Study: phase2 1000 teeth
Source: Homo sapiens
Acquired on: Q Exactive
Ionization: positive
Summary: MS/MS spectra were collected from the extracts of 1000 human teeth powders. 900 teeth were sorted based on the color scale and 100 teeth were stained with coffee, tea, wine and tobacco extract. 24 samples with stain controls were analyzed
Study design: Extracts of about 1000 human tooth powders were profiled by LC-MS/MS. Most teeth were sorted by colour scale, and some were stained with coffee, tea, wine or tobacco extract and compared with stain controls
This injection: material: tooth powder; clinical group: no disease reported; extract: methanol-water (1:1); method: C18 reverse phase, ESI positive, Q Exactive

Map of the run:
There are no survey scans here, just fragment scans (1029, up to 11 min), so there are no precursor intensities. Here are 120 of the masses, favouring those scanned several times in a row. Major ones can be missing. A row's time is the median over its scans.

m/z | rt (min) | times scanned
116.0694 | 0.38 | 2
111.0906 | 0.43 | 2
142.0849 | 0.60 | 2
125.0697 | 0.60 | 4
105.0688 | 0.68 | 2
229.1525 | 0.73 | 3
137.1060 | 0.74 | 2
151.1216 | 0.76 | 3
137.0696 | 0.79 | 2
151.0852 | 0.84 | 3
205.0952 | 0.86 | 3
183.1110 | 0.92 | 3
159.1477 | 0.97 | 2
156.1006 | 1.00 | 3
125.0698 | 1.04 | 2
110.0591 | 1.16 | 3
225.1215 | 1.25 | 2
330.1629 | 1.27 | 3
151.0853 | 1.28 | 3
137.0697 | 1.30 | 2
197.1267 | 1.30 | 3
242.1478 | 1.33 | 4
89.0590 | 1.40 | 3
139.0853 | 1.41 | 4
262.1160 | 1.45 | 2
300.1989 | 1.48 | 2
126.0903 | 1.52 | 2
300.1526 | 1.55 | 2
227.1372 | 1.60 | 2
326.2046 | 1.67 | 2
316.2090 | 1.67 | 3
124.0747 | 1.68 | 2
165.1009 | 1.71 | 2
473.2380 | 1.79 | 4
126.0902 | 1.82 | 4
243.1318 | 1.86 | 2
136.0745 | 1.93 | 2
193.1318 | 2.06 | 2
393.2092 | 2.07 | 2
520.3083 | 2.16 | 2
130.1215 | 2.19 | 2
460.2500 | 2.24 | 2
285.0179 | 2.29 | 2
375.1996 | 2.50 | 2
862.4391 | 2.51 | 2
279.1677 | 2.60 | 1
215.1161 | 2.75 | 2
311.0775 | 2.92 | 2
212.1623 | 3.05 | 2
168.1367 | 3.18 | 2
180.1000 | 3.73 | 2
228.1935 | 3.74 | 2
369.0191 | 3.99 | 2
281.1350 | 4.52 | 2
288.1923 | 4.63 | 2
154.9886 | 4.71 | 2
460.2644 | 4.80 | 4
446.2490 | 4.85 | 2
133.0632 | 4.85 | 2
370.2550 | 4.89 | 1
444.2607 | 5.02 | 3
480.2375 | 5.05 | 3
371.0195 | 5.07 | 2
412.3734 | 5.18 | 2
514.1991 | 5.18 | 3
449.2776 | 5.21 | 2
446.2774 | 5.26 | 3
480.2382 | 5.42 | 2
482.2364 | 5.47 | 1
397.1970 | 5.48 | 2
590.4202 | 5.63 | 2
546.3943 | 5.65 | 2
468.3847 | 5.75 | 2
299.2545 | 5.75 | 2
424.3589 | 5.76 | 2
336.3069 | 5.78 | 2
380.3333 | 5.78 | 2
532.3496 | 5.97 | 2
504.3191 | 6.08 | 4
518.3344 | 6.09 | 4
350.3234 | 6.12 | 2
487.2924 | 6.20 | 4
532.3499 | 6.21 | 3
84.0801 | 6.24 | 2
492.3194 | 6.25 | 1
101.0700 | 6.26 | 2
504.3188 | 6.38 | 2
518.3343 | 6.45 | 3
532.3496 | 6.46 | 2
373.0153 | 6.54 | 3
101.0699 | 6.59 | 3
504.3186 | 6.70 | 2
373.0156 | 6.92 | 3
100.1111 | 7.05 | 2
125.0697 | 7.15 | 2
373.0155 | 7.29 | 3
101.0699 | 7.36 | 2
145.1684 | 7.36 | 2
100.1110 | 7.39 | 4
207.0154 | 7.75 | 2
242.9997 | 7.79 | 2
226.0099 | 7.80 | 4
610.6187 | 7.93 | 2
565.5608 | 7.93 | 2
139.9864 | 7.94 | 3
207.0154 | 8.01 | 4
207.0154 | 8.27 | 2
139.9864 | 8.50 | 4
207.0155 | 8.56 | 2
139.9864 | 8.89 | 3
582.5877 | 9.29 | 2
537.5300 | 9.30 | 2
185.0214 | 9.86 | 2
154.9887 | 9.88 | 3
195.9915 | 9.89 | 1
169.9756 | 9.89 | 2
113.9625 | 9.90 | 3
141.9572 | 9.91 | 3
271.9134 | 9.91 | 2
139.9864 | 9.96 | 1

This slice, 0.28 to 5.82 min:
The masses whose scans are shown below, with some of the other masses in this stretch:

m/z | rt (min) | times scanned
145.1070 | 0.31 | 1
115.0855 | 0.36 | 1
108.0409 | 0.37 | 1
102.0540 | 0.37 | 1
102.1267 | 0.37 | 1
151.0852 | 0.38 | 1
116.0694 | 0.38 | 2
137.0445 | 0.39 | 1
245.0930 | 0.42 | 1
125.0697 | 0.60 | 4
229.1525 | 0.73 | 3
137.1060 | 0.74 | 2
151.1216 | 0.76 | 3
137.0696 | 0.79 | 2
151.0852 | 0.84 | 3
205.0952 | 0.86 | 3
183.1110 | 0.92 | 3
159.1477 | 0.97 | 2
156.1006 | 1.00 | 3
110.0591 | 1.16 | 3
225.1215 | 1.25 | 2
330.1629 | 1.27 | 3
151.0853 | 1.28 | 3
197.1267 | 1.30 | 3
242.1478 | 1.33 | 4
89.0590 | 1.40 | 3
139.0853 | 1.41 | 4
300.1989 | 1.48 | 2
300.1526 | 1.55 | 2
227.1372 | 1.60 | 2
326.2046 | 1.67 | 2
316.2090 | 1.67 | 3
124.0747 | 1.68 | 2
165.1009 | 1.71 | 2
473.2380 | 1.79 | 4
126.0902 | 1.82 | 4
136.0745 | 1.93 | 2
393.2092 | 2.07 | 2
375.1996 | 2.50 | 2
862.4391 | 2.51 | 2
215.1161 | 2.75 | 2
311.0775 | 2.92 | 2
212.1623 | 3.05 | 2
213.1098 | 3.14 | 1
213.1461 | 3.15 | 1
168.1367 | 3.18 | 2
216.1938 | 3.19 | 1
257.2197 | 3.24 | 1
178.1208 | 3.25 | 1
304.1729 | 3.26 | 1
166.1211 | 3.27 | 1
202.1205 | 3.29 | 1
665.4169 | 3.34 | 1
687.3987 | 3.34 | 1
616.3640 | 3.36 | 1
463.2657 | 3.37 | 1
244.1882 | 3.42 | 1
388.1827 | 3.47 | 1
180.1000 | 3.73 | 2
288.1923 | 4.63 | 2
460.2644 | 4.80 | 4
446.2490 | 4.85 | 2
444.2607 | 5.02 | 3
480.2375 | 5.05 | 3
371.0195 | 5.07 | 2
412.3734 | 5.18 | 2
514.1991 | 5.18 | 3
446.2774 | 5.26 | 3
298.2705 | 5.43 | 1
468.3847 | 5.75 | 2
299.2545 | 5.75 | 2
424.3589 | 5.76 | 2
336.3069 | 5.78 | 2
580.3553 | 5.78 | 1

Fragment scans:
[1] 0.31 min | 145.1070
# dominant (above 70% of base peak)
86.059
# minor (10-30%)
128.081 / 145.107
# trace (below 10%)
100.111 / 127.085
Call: Likely 4-guanidinobutanamide, NC(=O)CCCN=C(N)N (C5H12N4O, [M+H]+). Class: Carboxylic acids and derivatives.
Structure candidates for C5H12N4O [M+H]+, most likely first:
  4-guanidinobutanamide, NC(=O)CCCN=C(N)N 86%
  4-(hydrazinylmethylideneamino)butanamide, NN=CNCCCC(N)=O 4%
  something else 10%
Fragment ions:
  86.059: C4H8NO+ (piece *CCCC(N)=O)
  128.081: C5H10N3O+ (NH3 lost)
  145.107: C5H13N4O+ (precursor)

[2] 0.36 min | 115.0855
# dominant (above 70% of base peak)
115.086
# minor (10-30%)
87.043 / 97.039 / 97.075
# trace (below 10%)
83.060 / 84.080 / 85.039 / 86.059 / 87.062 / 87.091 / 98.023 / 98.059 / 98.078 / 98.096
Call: Likely formula C5H10N2O ([M+H]+, ion C5H11N2O+).

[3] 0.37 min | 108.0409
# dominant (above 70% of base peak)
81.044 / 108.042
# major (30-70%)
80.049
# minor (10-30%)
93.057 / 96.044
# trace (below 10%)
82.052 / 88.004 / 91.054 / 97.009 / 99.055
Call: No confident match or formula.

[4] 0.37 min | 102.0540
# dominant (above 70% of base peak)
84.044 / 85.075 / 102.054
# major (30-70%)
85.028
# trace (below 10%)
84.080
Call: Likely formula C4H7NO2 ([M+H]+, ion C4H8NO2+).
Structure candidates, most likely first:
  4-aminobut-2-enoic acid, NCC=CC(=O)O as [M+H]+ 8%
  .gamma.-Amino-.beta.-hydroxybutyric acid, NCC(O)CC(=O)O as [M+H-H2O]+ 6%
  2-aminocyclopropane-1-carboxylic acid, NC1CC1C(=O)O as [M+H]+ 4%
  something else 82%
Fragment ions:
  84.044: C4H6NO+ (H2O lost)
  85.028: C4H5O2+ (NH3 lost)
  102.054: C4H8NO2+ (precursor)

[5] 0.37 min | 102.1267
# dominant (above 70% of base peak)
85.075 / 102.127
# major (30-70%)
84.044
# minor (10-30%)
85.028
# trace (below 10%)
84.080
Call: Best ion formula, uncertain: C6H16N+.

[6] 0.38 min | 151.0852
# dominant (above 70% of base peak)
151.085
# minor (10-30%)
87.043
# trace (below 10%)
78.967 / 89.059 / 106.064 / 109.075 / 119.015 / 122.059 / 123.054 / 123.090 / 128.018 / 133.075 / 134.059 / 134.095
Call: Best ion formula, uncertain: C8H11N2O+.

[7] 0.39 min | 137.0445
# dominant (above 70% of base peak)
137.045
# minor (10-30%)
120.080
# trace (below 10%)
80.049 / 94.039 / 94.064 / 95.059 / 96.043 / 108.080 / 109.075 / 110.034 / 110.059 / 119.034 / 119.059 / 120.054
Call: Composition C5H5N4O+; not identified further.

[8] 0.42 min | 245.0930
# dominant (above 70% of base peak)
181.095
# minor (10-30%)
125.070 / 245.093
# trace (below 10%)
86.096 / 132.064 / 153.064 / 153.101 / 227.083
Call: Tentatively Cyclo(L-Pro-OMet), C[S+]([O-])CCC1NC(=O)C2CCCN2C1=O or a related isomer (C10H16N2O3S, [M+H]+). Class: Carboxylic acids and derivatives.
Fragment ions:
  125.070: C6H9N2O+
  132.064: C5H10NO3+
  153.101: C8H13N2O+ (C2H4O2S lost)
  181.095: C9H13N2O2+ (CH4OS lost)
  227.083: C10H15N2O2S+ (H2O lost)
  245.093: C10H17N2O3S+ (precursor)

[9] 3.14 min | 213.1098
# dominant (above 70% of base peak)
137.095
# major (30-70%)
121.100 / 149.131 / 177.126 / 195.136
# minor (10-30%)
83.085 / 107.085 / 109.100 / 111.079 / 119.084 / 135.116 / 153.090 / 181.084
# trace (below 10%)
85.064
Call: Composition C11H17O4+; not identified further.
Fragment ions:
  83.085: C6H11+
  85.064: C5H9O+
  107.085: C8H11+
  109.100: C8H13+
  111.079: C7H11O+
  119.084: C9H11+ (C2H6O4 lost)
  121.100: C9H13+ (C2H4O4 lost)
  135.116: C10H15+ (CH2O4 lost)
  137.095: C9H13O+ (C2H4O3 lost)
  153.090: C9H13O2+ (C2H4O2 lost)
  181.084: C10H13O3+ (CH4O lost)

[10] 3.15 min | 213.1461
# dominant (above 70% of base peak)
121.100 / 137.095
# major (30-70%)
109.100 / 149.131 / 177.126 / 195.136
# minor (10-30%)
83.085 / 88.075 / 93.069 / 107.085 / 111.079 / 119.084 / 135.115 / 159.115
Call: Likely formula C12H20O3 ([M+H]+, ion C12H21O3+).
Fragment ions:
  83.085: C6H11+
  93.069: C7H9+
  107.085: C8H11+
  109.100: C8H13+
  111.079: C7H11O+
  119.084: C9H11+
  121.100: C9H13+ (C3H8O3 lost)
  135.115: C10H15+ (C2H6O3 lost)
  137.095: C9H13O+ (C3H8O2 lost)
  149.131: C11H17+ (CH2O2 + H2O lost)
  159.115: C12H15+ (3 H2O lost)
  177.126: C12H17O+ (2 H2O lost)
  195.136: C12H19O2+ (H2O lost)

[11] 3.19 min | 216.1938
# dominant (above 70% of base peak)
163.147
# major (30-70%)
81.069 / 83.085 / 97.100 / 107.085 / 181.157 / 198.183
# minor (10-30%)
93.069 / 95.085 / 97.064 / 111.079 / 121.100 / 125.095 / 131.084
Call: Composition C12H26NO2+; not identified further.
Fragment ions:
  81.069: C6H9+
  83.085: C6H11+
  93.069: C7H9+
  95.085: C7H11+
  97.064: C6H9O+
  97.100: C7H13+
  107.085: C8H11+
  111.079: C7H11O+
  121.100: C9H13+
  163.147: C12H19+ (2 H2O + NH3 lost)
  181.157: C12H21O+ (H2O + NH3 lost)
  198.183: C12H24NO+ (H2O lost)

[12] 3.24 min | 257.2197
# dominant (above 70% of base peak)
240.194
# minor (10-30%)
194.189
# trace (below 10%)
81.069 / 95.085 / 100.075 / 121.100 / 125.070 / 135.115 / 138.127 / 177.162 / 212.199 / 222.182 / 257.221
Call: Likely formula C14H28N2O2 ([M+H]+, ion C14H29N2O2+).
Structure candidates for C14H28N2O2 [M+H]+, most likely first:
  tetradecanediamide, NC(=O)CCCCCCCCCCCCC(N)=O 20%
  something else 80%
Fragment ions:
  95.085: C7H11+
  100.075: C5H10NO+
  121.100: C9H13+
  177.162: C13H21+
  194.189: C13H24N+ (CH5NO2 lost)
  222.182: C14H24NO+ (H2O + NH3 lost)
  240.194: C14H26NO2+ (NH3 lost)
  257.221: C14H29N2O2+ (precursor)

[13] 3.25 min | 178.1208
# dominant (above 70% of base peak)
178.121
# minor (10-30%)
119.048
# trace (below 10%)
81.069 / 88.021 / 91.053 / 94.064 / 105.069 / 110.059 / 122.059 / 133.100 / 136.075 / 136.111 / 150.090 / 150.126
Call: Likely formula C11H15NO ([M+H]+, ion C11H16NO+).
Fragment ions:
  81.069: C6H9+ (C5H7NO lost)
  91.053: C7H7+ (C4H9NO lost)
  94.064: C6H8N+ (C5H8O lost)
  105.069: C8H9+ (C3H7NO lost)
  110.059: C6H8NO+ (C5H8 lost)
  119.048: C8H7O+ (C3H9N lost)
  122.059: C7H8NO+ (C4H8 lost)
  133.100: C10H13+ (CH3NO lost)
  136.075: C8H10NO+ (C3H6 lost)
  136.111: C9H14N+ (C2H2O lost)
  150.090: C9H12NO+ (C2H4 lost)
  150.126: C10H16N+ (CO lost)
  178.121: C11H16NO+ (precursor)

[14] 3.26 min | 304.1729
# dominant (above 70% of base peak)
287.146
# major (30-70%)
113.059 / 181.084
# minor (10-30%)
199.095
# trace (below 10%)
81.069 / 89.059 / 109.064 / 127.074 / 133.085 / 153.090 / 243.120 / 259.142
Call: Best ion formula, uncertain: C14H26NO6+.
Fragment ions:
  81.069: C6H9+
  89.059: C4H9O2+
  109.064: C7H9O+
  113.059: C6H9O2+
  127.074: C7H11O2+
  153.090: C9H13O2+
  199.095: C10H15O4+
  243.120: C12H19O5+ (C2H7NO lost)
  287.146: C14H23O6+ (NH3 lost)

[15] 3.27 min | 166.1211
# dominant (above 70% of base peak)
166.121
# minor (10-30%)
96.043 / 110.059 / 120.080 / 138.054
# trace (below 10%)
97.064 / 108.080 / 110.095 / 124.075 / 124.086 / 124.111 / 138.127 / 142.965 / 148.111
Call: Composition C10H16NO+; not identified further.
Fragment ions:
  96.043: C5H6NO+ (C5H10 lost)
  97.064: C6H9O+ (C4H7N lost)
  108.080: C7H10N+ (C3H6O lost)
  110.059: C6H8NO+ (C4H8 lost)
  110.095: C7H12N+ (C3H4O lost)
  120.080: C8H10N+ (C2H6O lost)
  124.075: C7H10NO+ (C3H6 lost)
  124.111: C8H14N+ (C2H2O lost)
  138.127: C9H16N+ (CO lost)
  148.111: C10H14N+ (H2O lost)
  166.121: C10H16NO+ (precursor)

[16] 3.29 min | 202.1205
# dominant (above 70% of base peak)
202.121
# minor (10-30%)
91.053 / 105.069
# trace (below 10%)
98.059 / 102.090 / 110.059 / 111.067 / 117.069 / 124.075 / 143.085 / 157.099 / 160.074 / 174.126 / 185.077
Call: Composition C13H16NO+; not identified further.
Fragment ions:
  91.053: C7H7+
  98.059: C5H8NO+
  102.090: C5H12NO+
  105.069: C8H9+ (C5H7NO lost)
  110.059: C6H8NO+ (C7H8 lost)
  117.069: C9H9+ (C4H7NO lost)
  124.075: C7H10NO+ (C6H6 lost)
  143.085: C11H11+ (C2H5NO lost)
  157.099: C12H13+ (CH3NO lost)
  160.074: C10H10NO+ (C3H6 lost)
  174.126: C12H16N+ (CO lost)
  202.121: C13H16NO+ (precursor)

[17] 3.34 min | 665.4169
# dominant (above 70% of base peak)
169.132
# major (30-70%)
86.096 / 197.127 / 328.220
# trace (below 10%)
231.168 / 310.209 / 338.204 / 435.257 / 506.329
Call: Likely formula C33H56N6O8 ([M+H]+, ion C33H57N6O8+). Class: Polypeptides.
Fragment ions:
  86.096: C5H12N+
  169.132: C9H17N2O+
  197.127: C10H17N2O2+
  231.168: C11H23N2O3+
  328.220: C16H30N3O4+
  435.257: C22H35N4O5+

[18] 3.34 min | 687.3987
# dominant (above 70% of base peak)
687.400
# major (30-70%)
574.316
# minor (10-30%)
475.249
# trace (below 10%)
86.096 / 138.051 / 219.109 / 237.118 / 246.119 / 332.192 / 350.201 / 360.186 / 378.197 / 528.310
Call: Comes out with scan 17, and together they fit one molecule, C33H56N6O8, as [M+H]+ there and [M+Na]+ here. That would make the ion C33H56N6NaO8+.
Fragment ions:
  86.096: C5H12N+
  138.051: C5H9NNaO2+
  219.109: C10H16N2NaO2+
  246.119: C11H17N3NaO2+
  528.310: C26H43N5NaO5+
  687.400: C33H56N6NaO8+ (precursor)

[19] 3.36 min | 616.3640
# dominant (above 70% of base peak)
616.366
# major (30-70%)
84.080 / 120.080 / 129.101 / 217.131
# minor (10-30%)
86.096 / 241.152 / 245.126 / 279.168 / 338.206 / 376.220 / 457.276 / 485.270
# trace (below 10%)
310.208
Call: Best ion formula, uncertain: C32H50N5O7+.
Structure candidates for C32H49N5O7 [M+H]+, most likely first:
  Cc1cc(=O)oc2cc(NC(=O)C(CCCCN)NC(=O)C(CC(C)C)NC(=O)C(NC(=O)OC(C)(C)C)C(C)C)ccc12 34%
  something else 66%
Fragment ions:
  84.080: C5H10N+
  86.096: C5H12N+
  120.080: C8H10N+
  129.101: C6H13N2O+
  217.131: C13H17N2O+
  241.152: C12H21N2O3+
  245.126: C14H17N2O2+
  279.168: C15H23N2O3+
  376.220: C20H30N3O4+
  457.276: C25H37N4O4+
  485.270: C26H37N4O5+
  616.366: C32H50N5O7+ (precursor)

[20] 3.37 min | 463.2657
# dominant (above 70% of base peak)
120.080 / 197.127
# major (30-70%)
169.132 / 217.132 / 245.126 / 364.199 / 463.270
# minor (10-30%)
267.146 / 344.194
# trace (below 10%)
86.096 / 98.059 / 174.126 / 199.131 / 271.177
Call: Composition C27H35N4O3+; not identified further. Class: Carboxylic acids and derivatives.
Structure candidates for C27H34N4O3 [M+H]+, most likely first:
  CC(C)C(N)C(=O)N1CCCC1C(=O)NC(Cc1ccccc1)C(=O)N1CCc2ccccc21 (in silico) 15%
  something else 85%
Fragment ions:
  98.059: C5H8NO+
  120.080: C8H10N+
  169.132: C9H17N2O+
  197.127: C10H17N2O2+
  217.132: C13H17N2O+
  245.126: C14H17N2O2+
  267.146: C17H19N2O+
  344.194: C19H26N3O3+
  364.199: C22H26N3O2+ (C5H9NO lost)
  463.270: C27H35N4O3+ (precursor)

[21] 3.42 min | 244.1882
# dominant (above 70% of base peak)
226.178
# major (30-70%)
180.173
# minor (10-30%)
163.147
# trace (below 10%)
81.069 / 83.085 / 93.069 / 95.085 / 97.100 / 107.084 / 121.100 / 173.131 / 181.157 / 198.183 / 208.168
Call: Likely formula C13H25NO3 ([M+H]+, ion C13H26NO3+). Class: Fatty Acyls.
Structure candidates for C13H25NO3 [M+H]+, most likely first:
  13-amino-13-oxotridecanoic acid, NC(=O)CCCCCCCCCCCC(=O)O (in silico) 21%
  something else 79%
Fragment ions:
  81.069: C6H9+
  83.085: C6H11+
  95.085: C7H11+
  97.100: C7H13+
  107.084: C8H11+
  121.100: C9H13+
  163.147: C12H19+
  173.131: C13H17+
  180.173: C12H22N+ (CH2O2 + H2O lost)
  181.157: C12H21O+ (CH5NO2 lost)
  198.183: C12H24NO+ (CH2O2 lost)
  208.168: C13H22NO+ (2 H2O lost)
  226.178: C13H24NO2+ (H2O lost)

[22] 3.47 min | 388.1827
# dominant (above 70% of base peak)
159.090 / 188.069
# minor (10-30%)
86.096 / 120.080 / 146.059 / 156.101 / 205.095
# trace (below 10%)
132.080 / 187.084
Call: Likely formula C20H25N3O5 ([M+H]+, ion C20H26N3O5+). Class: Carboxylic acids and derivatives.
Fragment ions:
  86.096: C5H12N+
  120.080: C8H10N+
  146.059: C9H8NO+
  156.101: C8H14NO2+
  159.090: C10H11N2+
  188.069: C11H10NO2+
  205.095: C11H13N2O2+

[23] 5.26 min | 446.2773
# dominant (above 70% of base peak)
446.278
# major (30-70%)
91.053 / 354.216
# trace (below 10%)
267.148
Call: [M]+ of C27H41ClNO2; best candidate, uncertain: Strepthonium A, CC(C)(C)CC(C)(C)c1ccc(OCCOCC[N+](C)(C)Cc2ccccc2)c(Cl)c1. Class: Benzene and substituted derivatives.
Structure candidates for C27H41ClNO2 [M]+, most likely first:
  Strepthonium A, CC(C)(C)CC(C)(C)c1ccc(OCCOCC[N+](C)(C)Cc2ccccc2)c(Cl)c1 65%
  something else 35%
Fragment ions:
  91.053: C7H7+
  267.148: C16H24ClO+
  354.216: C20H33ClNO2+ (C7H8 lost)
  446.278: C27H41ClNO2+ (precursor)

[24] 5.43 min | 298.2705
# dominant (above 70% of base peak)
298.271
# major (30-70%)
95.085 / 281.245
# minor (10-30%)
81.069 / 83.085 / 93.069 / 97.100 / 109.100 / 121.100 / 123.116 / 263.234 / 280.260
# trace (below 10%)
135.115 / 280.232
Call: A weak lead: NAE 16:1, C18H35NO2, [M+H]+.
Fragment ions:
  81.069: C6H9+
  83.085: C6H11+
  93.069: C7H9+
  95.085: C7H11+
  97.100: C7H13+
  109.100: C8H13+
  121.100: C9H13+
  123.116: C9H15+
  135.115: C10H15+
  263.234: C18H31O+ (H2O + NH3 lost)
  280.260: C18H34NO+ (H2O lost)
  281.245: C18H33O2+ (NH3 lost)
  298.271: C18H36NO2+ (precursor)

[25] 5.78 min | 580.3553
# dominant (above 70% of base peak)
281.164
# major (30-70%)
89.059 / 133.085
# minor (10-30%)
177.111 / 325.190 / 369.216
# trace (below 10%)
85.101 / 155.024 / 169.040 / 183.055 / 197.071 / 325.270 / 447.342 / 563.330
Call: Likely formula C29H51ClO8 ([M+NH4]+, ion C29H55ClNO8+).
Structure candidates for C29H51ClO8 [M+NH4]+, most likely first:
  CCCCCCCCCc1ccc(OCCOCCOCCOCCOCCOCCOCCO)c(Cl)c1 (in silico) 16%
  something else 84%
Fragment ions:
  85.101: C6H13+
  155.024: C8H8ClO+
  169.040: C9H10ClO+
  183.055: C10H12ClO+
  281.164: C17H26ClO+
  325.270: C20H37O3+
  563.330: C29H52ClO8+ (NH3 lost)

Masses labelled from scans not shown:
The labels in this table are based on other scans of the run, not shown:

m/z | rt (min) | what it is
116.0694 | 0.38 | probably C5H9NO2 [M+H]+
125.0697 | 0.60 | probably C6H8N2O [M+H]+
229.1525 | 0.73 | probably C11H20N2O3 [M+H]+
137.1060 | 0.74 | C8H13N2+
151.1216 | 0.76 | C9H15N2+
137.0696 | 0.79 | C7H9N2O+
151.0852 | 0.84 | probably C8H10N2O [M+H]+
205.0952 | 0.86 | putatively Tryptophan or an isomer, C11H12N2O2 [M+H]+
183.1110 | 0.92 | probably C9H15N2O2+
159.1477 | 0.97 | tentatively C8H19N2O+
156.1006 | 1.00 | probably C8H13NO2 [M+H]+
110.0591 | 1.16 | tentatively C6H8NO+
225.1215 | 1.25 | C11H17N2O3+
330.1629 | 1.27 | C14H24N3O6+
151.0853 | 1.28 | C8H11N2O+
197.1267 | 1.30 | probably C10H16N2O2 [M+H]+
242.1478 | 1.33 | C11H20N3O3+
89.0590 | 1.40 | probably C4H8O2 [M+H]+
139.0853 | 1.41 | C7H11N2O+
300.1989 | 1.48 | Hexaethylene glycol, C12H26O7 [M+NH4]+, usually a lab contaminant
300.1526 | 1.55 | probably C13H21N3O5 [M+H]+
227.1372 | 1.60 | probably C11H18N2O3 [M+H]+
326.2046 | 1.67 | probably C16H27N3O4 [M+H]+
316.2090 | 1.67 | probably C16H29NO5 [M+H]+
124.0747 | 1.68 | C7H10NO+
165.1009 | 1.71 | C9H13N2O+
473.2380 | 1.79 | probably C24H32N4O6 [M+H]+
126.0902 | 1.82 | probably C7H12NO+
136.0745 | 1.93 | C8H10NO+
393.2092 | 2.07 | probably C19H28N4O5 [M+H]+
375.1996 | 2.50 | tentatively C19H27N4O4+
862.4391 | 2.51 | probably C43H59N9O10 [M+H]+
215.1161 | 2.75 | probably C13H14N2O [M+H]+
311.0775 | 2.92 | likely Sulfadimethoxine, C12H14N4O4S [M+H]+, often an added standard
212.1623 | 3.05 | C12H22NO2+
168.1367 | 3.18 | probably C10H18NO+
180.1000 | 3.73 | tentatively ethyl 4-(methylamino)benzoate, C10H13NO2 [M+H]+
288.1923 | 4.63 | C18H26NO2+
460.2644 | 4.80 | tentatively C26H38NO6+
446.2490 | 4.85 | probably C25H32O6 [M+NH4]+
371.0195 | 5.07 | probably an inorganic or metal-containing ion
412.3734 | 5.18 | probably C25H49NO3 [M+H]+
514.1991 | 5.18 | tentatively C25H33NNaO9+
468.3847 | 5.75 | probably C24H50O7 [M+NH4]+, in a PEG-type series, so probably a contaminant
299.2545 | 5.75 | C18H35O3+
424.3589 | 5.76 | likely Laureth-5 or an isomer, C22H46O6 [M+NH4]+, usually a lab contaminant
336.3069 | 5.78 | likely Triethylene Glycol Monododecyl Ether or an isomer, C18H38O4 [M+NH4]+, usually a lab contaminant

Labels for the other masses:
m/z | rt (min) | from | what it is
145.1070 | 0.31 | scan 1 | likely 4-guanidinobutanamide, C5H12N4O [M+H]+
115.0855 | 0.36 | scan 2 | probably C5H10N2O [M+H]+
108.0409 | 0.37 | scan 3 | unlabelled
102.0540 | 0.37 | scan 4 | probably C4H7NO2 [M+H]+
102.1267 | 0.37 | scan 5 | tentatively C6H16N+
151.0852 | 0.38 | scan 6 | tentatively C8H11N2O+
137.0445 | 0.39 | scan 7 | probably C5H5N4O+
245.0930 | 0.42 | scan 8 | tentatively Cyclo(L-Pro-OMet) or an isomer, C10H16N2O3S [M+H]+
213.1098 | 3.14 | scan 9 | C11H17O4+
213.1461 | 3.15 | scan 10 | probably C12H20O3 [M+H]+
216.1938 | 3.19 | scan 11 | C12H26NO2+
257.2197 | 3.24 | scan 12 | probably C14H28N2O2 [M+H]+
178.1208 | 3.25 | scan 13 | probably C11H15NO [M+H]+
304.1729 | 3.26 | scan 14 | tentatively C14H26NO6+
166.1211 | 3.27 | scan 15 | C10H16NO+
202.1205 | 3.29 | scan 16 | C13H16NO+
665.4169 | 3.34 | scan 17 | probably C33H56N6O8 [M+H]+
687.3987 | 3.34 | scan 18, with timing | probably [M+Na]+ of the molecule that gives 665.4169 (C33H56N6O8)
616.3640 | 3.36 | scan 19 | tentatively C32H50N5O7+
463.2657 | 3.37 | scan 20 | C27H35N4O3+
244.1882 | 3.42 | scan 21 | probably C13H25NO3 [M+H]+
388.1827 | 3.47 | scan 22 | probably C20H25N3O5 [M+H]+
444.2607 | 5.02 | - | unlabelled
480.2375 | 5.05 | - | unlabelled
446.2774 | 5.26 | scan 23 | tentatively Strepthonium A, C27H41ClNO2 [M]+
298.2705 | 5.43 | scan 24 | tentatively NAE 16:1, C18H35NO2 [M+H]+
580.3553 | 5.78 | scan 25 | probably C29H51ClO8 [M+NH4]+

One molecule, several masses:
- At 3.34 min, 2 masses probably come from one molecule, C33H56N6O8: 665.4169 [M+H]+ and 687.3987 [M+Na]+.